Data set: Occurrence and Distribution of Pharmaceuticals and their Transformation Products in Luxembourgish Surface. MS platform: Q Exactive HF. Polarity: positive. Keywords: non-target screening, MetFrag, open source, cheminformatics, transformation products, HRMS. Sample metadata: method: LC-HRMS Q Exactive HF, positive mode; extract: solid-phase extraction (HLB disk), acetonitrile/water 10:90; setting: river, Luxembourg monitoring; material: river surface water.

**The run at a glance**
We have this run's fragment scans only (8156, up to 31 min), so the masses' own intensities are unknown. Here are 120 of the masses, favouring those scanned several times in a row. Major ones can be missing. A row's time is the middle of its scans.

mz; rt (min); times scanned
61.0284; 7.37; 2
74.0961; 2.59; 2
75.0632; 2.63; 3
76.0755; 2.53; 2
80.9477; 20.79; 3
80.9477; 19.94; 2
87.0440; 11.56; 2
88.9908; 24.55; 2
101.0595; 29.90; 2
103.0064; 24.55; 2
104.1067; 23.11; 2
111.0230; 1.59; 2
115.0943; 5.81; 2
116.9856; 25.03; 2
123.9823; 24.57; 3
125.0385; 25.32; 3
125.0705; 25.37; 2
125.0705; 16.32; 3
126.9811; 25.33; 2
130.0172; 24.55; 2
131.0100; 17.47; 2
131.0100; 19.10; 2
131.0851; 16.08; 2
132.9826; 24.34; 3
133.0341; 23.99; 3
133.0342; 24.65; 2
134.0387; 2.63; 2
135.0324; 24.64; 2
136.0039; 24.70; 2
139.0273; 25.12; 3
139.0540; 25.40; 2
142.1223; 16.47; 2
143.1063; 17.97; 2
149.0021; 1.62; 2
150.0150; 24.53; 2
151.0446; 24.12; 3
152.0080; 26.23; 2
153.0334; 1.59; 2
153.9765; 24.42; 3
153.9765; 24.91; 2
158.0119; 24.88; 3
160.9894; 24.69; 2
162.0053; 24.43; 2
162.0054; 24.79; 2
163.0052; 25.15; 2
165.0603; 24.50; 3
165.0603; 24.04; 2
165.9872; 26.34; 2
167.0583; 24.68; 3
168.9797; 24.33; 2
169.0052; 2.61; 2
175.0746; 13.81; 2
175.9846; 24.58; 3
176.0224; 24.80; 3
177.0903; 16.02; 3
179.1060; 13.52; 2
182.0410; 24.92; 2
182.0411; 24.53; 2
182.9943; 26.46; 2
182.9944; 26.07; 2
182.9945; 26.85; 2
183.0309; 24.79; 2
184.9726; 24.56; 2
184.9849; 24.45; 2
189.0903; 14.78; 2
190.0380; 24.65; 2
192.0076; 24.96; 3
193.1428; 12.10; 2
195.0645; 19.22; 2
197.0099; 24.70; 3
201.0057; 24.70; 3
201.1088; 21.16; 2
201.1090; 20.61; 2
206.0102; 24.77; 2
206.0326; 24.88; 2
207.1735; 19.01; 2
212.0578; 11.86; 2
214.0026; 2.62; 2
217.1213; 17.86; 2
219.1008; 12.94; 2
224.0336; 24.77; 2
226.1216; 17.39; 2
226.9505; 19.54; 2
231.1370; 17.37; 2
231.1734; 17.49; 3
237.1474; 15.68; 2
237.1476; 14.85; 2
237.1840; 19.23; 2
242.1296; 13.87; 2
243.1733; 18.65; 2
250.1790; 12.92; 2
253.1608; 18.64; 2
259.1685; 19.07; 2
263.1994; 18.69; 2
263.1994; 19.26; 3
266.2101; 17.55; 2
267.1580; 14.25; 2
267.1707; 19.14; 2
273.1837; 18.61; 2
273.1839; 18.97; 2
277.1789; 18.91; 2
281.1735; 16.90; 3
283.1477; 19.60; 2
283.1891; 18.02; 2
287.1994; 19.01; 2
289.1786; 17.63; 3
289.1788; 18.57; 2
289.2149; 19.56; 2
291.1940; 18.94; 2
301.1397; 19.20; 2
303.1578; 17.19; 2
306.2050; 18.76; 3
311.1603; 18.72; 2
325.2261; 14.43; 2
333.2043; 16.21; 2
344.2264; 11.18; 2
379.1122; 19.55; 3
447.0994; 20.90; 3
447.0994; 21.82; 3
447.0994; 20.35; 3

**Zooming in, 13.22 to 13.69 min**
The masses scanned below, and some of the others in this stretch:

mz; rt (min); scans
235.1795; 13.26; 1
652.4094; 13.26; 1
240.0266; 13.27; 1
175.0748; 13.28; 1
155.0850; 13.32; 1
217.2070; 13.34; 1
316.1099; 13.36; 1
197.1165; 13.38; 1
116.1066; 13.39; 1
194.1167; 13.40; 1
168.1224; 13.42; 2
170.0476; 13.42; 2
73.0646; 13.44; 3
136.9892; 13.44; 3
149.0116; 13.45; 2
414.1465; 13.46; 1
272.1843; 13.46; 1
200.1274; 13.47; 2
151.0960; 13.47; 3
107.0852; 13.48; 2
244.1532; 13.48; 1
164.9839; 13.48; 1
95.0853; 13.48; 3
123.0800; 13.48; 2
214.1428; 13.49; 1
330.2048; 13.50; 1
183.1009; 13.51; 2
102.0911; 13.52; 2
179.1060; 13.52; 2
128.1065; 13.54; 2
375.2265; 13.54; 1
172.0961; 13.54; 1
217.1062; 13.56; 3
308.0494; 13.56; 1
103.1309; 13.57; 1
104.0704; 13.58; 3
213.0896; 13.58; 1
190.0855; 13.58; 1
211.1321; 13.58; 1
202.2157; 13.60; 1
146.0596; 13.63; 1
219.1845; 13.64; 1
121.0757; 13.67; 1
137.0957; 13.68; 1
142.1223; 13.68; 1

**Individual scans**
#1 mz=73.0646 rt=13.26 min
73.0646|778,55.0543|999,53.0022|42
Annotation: Likely formula C4H8O ([M+H]+, ion C4H9O+). Confidence 0.95.
Peak assignments: 55.0543 = C4H7+; 73.0646 = C4H9O+ precursor
Structure candidates for C4H8O [M+H]+, most likely first: 0.47 Butanone, CCC(C)=O; 0.11 2-methylpropanal, CC(C)C=O; 0.42 something else

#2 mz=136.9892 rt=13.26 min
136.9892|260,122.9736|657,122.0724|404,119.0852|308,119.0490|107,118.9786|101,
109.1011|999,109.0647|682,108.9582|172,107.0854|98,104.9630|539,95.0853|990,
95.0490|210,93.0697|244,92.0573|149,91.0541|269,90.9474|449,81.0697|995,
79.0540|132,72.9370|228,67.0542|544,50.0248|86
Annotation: Likely iron adduct ion: FeC2H9O3+. This scan alone may not settle the call. Confidence 0.95.

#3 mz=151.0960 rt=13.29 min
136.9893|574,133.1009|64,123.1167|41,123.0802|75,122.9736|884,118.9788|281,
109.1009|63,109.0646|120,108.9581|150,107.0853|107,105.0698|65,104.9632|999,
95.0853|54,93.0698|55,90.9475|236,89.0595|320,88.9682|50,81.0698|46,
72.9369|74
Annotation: Likely formula C6H14O4 ([M+H]+, ion C6H15O4+). Some main peaks are unassigned, so the spectrum may be mixed.

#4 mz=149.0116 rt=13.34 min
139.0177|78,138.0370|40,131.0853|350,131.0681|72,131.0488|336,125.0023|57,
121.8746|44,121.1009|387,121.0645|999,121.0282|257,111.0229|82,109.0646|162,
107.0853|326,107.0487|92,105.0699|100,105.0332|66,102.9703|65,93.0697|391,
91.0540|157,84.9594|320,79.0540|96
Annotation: Unknown.

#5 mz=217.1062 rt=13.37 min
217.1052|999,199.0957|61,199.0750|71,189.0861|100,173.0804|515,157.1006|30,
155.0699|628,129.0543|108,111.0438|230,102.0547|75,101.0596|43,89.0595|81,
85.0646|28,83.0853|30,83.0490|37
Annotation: [M+H]+ of C10H16O5; a weak lead is Lactone G (AA-DEG), O=C1CCCCC(=O)OCCOCCO1 or something close to it. Confidence 0.60.
Peak assignments: 83.0490 = C5H7O+; 83.0853 = C6H11+; 85.0646 = C5H9O+; 89.0595 = C4H9O2+; 101.0596 = C5H9O2+; 111.0438 = C6H7O2+; 129.0543 = C6H9O3+; 155.0699 = C8H11O3+; 173.0804 = C8H13O4+; 199.0957 = C10H15O4+; 217.1052 = C10H17O5+ precursor
Structure candidates for C10H16O5 [M+H]+, most likely first: 0.46 Lactone G (AA-DEG), O=C1CCCCC(=O)OCCOCCO1; 0.54 something else

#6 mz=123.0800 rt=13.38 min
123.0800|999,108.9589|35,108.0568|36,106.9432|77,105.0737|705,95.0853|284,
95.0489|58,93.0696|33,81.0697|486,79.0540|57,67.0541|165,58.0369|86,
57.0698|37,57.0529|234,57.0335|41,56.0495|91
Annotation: Likely formula C8H10O ([M+H]+, ion C8H11O+).

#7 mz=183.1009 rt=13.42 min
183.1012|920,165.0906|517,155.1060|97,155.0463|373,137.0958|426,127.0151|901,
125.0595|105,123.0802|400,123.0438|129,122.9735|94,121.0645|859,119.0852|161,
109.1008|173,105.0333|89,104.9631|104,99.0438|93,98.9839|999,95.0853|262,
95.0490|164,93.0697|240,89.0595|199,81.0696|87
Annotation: Likely formula C10H14O3 ([M+H]+, ion C10H15O3+). Confidence 0.81.
Peak assignments: 81.0696 = C6H9+; 89.0595 = C4H9O2+; 93.0697 = C7H9+; 95.0490 = C6H7O+; 95.0853 = C7H11+; 99.0438 = C5H7O2+; 105.0333 = C7H5O+; 109.1008 = C8H13+; 119.0852 = C9H11+; 121.0645 = C8H9O+; 123.0438 = C7H7O2+; 123.0802 = C8H11O+; 125.0595 = C7H9O2+; 137.0958 = C9H13O+; 155.1060 = C9H15O2+; 165.0906 = C10H13O2+; 183.1012 = C10H15O3+ precursor

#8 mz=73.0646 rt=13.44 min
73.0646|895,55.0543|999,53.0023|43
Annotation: Likely formula C4H8O ([M+H]+, ion C4H9O+). Confidence 0.95.
Peak assignments: 55.0543 = C4H7+; 73.0646 = C4H9O+ precursor
Structure candidates for C4H8O [M+H]+, most likely first: 0.47 Butanone, CCC(C)=O; 0.11 2-methylpropanal, CC(C)C=O; 0.42 something else

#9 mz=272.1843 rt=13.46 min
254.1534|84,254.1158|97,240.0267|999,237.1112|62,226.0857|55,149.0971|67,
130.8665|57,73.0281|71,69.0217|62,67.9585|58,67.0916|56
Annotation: Ion formula probably C14H26NO4+. This spectrum alone may not be enough to confirm it.

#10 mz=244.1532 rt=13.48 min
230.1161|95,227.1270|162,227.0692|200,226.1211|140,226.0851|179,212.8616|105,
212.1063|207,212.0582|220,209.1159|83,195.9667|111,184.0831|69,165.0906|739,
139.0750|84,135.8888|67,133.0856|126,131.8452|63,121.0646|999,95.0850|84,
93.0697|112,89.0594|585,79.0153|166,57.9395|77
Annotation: [M+NH4]+ of C12H18O4; best candidate, uncertain: 2-[2-(2-phenoxyethoxy)ethoxy]ethanol, OCCOCCOCCOc1ccccc1. Confidence 0.60.
Peak assignments: 89.0594 = C4H9O2+; 93.0697 = C7H9+; 95.0850 = C7H11+; 121.0646 = C8H9O+; 133.0856 = C6H13O3+; 139.0750 = C8H11O2+; 165.0906 = C10H13O2+; 209.1159 = C12H17O3+; 227.1270 = C12H19O4+
Structure candidates for C12H18O4 [M+NH4]+, most likely first: 0.60 2-[2-(2-phenoxyethoxy)ethoxy]ethanol, OCCOCCOCCOc1ccccc1; 0.40 something else

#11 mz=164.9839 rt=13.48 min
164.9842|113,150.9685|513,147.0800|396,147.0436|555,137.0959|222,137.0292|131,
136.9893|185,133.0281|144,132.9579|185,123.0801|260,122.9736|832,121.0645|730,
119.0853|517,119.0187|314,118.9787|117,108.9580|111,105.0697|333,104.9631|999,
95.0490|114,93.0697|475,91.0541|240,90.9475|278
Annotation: Likely iron adduct ion: FeC3H9O4+. Confidence 0.97.

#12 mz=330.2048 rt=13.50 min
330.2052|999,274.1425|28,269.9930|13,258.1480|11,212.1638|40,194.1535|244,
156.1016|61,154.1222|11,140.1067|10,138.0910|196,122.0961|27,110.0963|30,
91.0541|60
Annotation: Likely formula C20H28NO3 ([M]+, ion C20H28NO3+). Confidence 0.72.
Peak assignments: 91.0541 = C7H7+; 110.0963 = C7H12N+; 122.0961 = C8H12N+; 138.0910 = C8H12NO+; 140.1067 = C8H14NO+; 154.1222 = C9H16NO+; 156.1016 = C8H14NO2+; 194.1535 = C12H20NO+; 212.1638 = C12H22NO2+; 258.1480 = C16H20NO2+; 274.1425 = C16H20NO3+; 330.2052 = C20H28NO3+ precursor
Structure candidates for C20H28NO3 [M]+, most likely first: 0.10 CCCC[N+]1(C)C2CC(OC(=O)Cc3ccccc3)CC1C1OC12; 0.06 CC(C)C[N+]1(C)C2CC(OC(=O)Cc3ccccc3)CC1C1OC12 (in silico); 0.84 something else

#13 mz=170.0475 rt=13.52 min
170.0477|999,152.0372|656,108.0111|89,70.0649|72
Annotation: [M+H]+ of C4H11NO4S; best candidate, uncertain: 2-(2-hydroxyethylamino)ethanesulfonic acid, O=S(=O)(O)CCNCCO. Confidence 0.57.
Peak assignments: 70.0649 = C4H8N+; 108.0111 = C2H6NO2S+; 152.0372 = C4H10NO3S+; 170.0477 = C4H12NO4S+ precursor
Structure candidates for C4H11NO4S [M+H]+, most likely first: 0.57 2-(2-hydroxyethylamino)ethanesulfonic acid, O=S(=O)(O)CCNCCO; 0.43 something else

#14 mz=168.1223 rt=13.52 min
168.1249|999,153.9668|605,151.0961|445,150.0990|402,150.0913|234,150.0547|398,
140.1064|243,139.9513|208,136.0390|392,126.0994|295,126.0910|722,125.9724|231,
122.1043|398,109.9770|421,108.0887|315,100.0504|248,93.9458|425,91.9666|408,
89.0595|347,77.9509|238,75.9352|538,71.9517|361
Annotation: Ion formula probably C6H18NO4+. Another ion of the same compound would help confirm this.

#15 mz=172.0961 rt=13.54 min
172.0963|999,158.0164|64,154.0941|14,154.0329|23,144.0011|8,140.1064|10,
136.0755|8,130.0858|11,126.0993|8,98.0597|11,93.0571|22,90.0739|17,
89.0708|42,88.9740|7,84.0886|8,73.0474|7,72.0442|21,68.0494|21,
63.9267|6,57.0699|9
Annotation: Ion formula probably C8H14NO3+. This scan alone may not settle the call.

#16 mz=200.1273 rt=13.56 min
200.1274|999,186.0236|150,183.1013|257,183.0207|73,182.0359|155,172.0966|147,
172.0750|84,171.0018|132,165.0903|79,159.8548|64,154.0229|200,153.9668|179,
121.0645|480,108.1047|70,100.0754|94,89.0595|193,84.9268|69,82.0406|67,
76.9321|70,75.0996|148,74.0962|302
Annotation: The ion is C10H18NO3+. Confidence 0.99.
Peak assignments: 89.0595 = C4H9O2+; 121.0645 = C8H9O+; 165.0903 = C10H13O2+; 172.0966 = C8H14NO3+; 183.1013 = C10H15O3+; 200.1274 = C10H18NO3+ precursor

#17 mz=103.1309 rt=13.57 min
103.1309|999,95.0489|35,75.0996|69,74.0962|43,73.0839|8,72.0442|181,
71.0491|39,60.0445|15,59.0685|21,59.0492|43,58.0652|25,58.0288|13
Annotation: The ion is C6H16N+. The selected precursor is its M+1 isotope peak.

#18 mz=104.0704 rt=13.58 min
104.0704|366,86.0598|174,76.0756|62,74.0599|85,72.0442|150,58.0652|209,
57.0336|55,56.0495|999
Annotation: The ion is C4H10NO2+. Confidence 1.00.
Peak assignments: 56.0495 = C3H6N+; 57.0336 = C3H5O+; 58.0652 = C3H8N+; 72.0442 = C3H6NO+; 74.0599 = C3H8NO+; 76.0756 = C3H10NO+; 86.0598 = C4H8NO+; 104.0704 = C4H10NO2+ precursor

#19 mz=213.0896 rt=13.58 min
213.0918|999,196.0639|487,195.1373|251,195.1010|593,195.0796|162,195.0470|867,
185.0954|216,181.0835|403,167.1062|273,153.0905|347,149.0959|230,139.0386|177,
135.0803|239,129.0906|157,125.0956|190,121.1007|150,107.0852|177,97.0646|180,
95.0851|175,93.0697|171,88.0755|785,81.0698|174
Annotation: Ion formula probably C14H13O2+. This spectrum alone may not be enough to confirm it.

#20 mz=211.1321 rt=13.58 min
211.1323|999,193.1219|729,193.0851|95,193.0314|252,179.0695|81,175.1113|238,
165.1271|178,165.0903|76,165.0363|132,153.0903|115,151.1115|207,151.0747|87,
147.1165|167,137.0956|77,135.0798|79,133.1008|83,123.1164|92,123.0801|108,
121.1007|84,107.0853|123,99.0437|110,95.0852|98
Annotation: Likely formula C12H18O3 ([M+H]+, ion C12H19O3+). This scan alone may not settle the call. Confidence 0.93.
Peak assignments: 95.0852 = C7H11+; 99.0437 = C5H7O2+; 107.0853 = C8H11+; 121.1007 = C9H13+; 123.0801 = C8H11O+; 123.1164 = C9H15+; 133.1008 = C10H13+; 135.0798 = C9H11O+; 137.0956 = C9H13O+; 147.1165 = C11H15+; 151.0747 = C9H11O2+; 151.1115 = C10H15O+; 153.0903 = C9H13O2+; 165.0903 = C10H13O2+; 165.1271 = C11H17O+; 175.1113 = C12H15O+; 193.1219 = C12H17O2+; 211.1323 = C12H19O3+ precursor
Structure candidates for C12H18O3 [M+H]+, most likely first: 0.15 Jasmonic acid, CCC=CCC1C(=O)CCC1CC(=O)O; 0.85 something else

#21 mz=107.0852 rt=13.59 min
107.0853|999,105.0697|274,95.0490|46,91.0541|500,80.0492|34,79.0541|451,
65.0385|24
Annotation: The ion is C8H11+. Confidence 1.00.
Peak assignments: 65.0385 = C5H5+; 79.0541 = C6H7+; 91.0541 = C7H7+; 107.0853 = C8H11+ precursor
Structure candidates for C8H12O [M+H-H2O]+, most likely first: 0.07 2,5-dimethylcyclohexa-2,4-dien-1-ol, CC1=CC=C(C)C(O)C1; 0.06 1,5-dimethylcyclohexa-2,4-dien-1-ol, CC1=CC=CC(C)(O)C1; 0.05 1,4-dimethylcyclohexa-2,4-dien-1-ol, CC1=CCC(C)(O)C=C1; 0.82 something else

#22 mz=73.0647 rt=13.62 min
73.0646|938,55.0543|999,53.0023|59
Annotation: Likely formula C4H8O ([M+H]+, ion C4H9O+). Confidence 0.95.
Peak assignments: 55.0543 = C4H7+; 73.0646 = C4H9O+ precursor
Structure candidates for C4H8O [M+H]+, most likely first: 0.47 Butanone, CCC(C)=O; 0.11 2-methylpropanal, CC(C)C=O; 0.42 something else

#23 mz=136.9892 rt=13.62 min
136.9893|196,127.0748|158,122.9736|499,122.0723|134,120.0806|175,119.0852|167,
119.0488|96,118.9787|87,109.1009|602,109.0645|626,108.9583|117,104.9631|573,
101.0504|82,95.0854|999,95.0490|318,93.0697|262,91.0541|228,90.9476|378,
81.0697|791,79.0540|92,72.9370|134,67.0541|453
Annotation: Likely iron adduct ion: FeC2H9O3+. This scan alone may not settle the call. Confidence 0.95.

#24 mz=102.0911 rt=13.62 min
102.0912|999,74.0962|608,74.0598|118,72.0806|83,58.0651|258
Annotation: The ion is C5H12NO+. Confidence 0.94.
Peak assignments: 58.0651 = C3H8N+; 72.0806 = C4H10N+; 74.0598 = C3H8NO+; 74.0962 = C4H12N+; 102.0912 = C5H12NO+ precursor

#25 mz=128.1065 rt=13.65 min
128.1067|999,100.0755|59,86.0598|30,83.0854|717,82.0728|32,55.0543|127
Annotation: The ion is C7H14NO+. Confidence 1.00.
Peak assignments: 55.0543 = C4H7+; 83.0854 = C6H11+; 86.0598 = C4H8NO+; 100.0755 = C5H10NO+; 128.1067 = C7H14NO+ precursor

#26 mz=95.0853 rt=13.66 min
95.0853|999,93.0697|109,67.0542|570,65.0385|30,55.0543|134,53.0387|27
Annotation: The ion is C7H11+. Confidence 1.00.
Peak assignments: 53.0387 = C4H5+; 55.0543 = C4H7+; 65.0385 = C5H5+; 67.0542 = C5H7+; 95.0853 = C7H11+ precursor

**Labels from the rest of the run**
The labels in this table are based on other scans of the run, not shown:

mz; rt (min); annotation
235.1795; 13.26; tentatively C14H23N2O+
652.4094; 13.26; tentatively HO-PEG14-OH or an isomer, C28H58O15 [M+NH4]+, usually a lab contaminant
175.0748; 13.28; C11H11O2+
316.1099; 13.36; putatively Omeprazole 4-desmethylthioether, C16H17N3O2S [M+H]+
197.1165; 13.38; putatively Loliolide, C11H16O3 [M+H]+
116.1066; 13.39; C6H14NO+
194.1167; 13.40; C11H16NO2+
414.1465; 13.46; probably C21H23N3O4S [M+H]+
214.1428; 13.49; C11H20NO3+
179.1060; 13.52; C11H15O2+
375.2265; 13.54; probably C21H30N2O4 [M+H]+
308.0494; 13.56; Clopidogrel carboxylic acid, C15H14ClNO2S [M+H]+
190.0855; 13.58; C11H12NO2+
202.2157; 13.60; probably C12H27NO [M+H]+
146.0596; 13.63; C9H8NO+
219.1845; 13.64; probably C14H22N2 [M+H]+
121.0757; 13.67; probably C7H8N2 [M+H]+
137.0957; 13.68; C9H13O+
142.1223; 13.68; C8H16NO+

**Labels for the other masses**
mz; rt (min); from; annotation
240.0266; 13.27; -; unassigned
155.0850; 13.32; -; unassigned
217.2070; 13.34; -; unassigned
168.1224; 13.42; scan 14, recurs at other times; tentatively C6H18NO4+ (perhaps background, or a peak's tail)
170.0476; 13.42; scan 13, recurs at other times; tentatively 2-(2-hydroxyethylamino)ethanesulfonic acid, C4H11NO4S [M+H]+ (perhaps background, or a peak's tail)
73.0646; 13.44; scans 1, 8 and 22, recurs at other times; probably C4H8O [M+H]+ (perhaps background, or a peak's tail)
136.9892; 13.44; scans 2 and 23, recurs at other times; probably an iron adduct ion (perhaps background, or a peak's tail)
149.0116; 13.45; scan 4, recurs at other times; unassigned (perhaps background, or a peak's tail)
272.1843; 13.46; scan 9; tentatively C14H26NO4+
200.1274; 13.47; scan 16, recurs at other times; C10H18NO3+ (perhaps background, or a peak's tail)
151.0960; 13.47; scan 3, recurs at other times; probably C6H14O4 [M+H]+ (the spectrum may be mixed) (perhaps background, or a peak's tail)
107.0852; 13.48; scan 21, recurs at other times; C8H11+ (perhaps background, or a peak's tail)
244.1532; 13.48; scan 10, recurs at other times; tentatively 2-[2-(2-phenoxyethoxy)ethoxy]ethanol, C12H18O4 [M+NH4]+, usually a lab contaminant (perhaps background, or a peak's tail)
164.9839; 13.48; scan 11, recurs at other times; probably an iron adduct ion (perhaps background, or a peak's tail)
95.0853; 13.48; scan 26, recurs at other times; C7H11+ (perhaps background, or a peak's tail)
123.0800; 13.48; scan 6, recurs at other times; probably C8H10O [M+H]+ (perhaps background, or a peak's tail)
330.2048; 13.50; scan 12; probably C20H28NO3 [M]+
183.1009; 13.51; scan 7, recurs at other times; probably C10H14O3 [M+H]+ (perhaps background, or a peak's tail)
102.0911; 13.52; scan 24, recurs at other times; C5H12NO+ (perhaps background, or a peak's tail)
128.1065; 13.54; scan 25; C7H14NO+
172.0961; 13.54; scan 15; tentatively C8H14NO3+
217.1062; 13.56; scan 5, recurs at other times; tentatively Lactone G (AA-DEG) or an isomer, C10H16O5 [M+H]+, usually a lab contaminant (perhaps background, or a peak's tail)
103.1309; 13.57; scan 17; perhaps an isotope peak of C6H16N+
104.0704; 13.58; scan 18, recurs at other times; C4H10NO2+ (perhaps background, or a peak's tail)
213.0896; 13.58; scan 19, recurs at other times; tentatively C14H13O2+ (perhaps background, or a peak's tail)
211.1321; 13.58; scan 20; probably C12H18O3 [M+H]+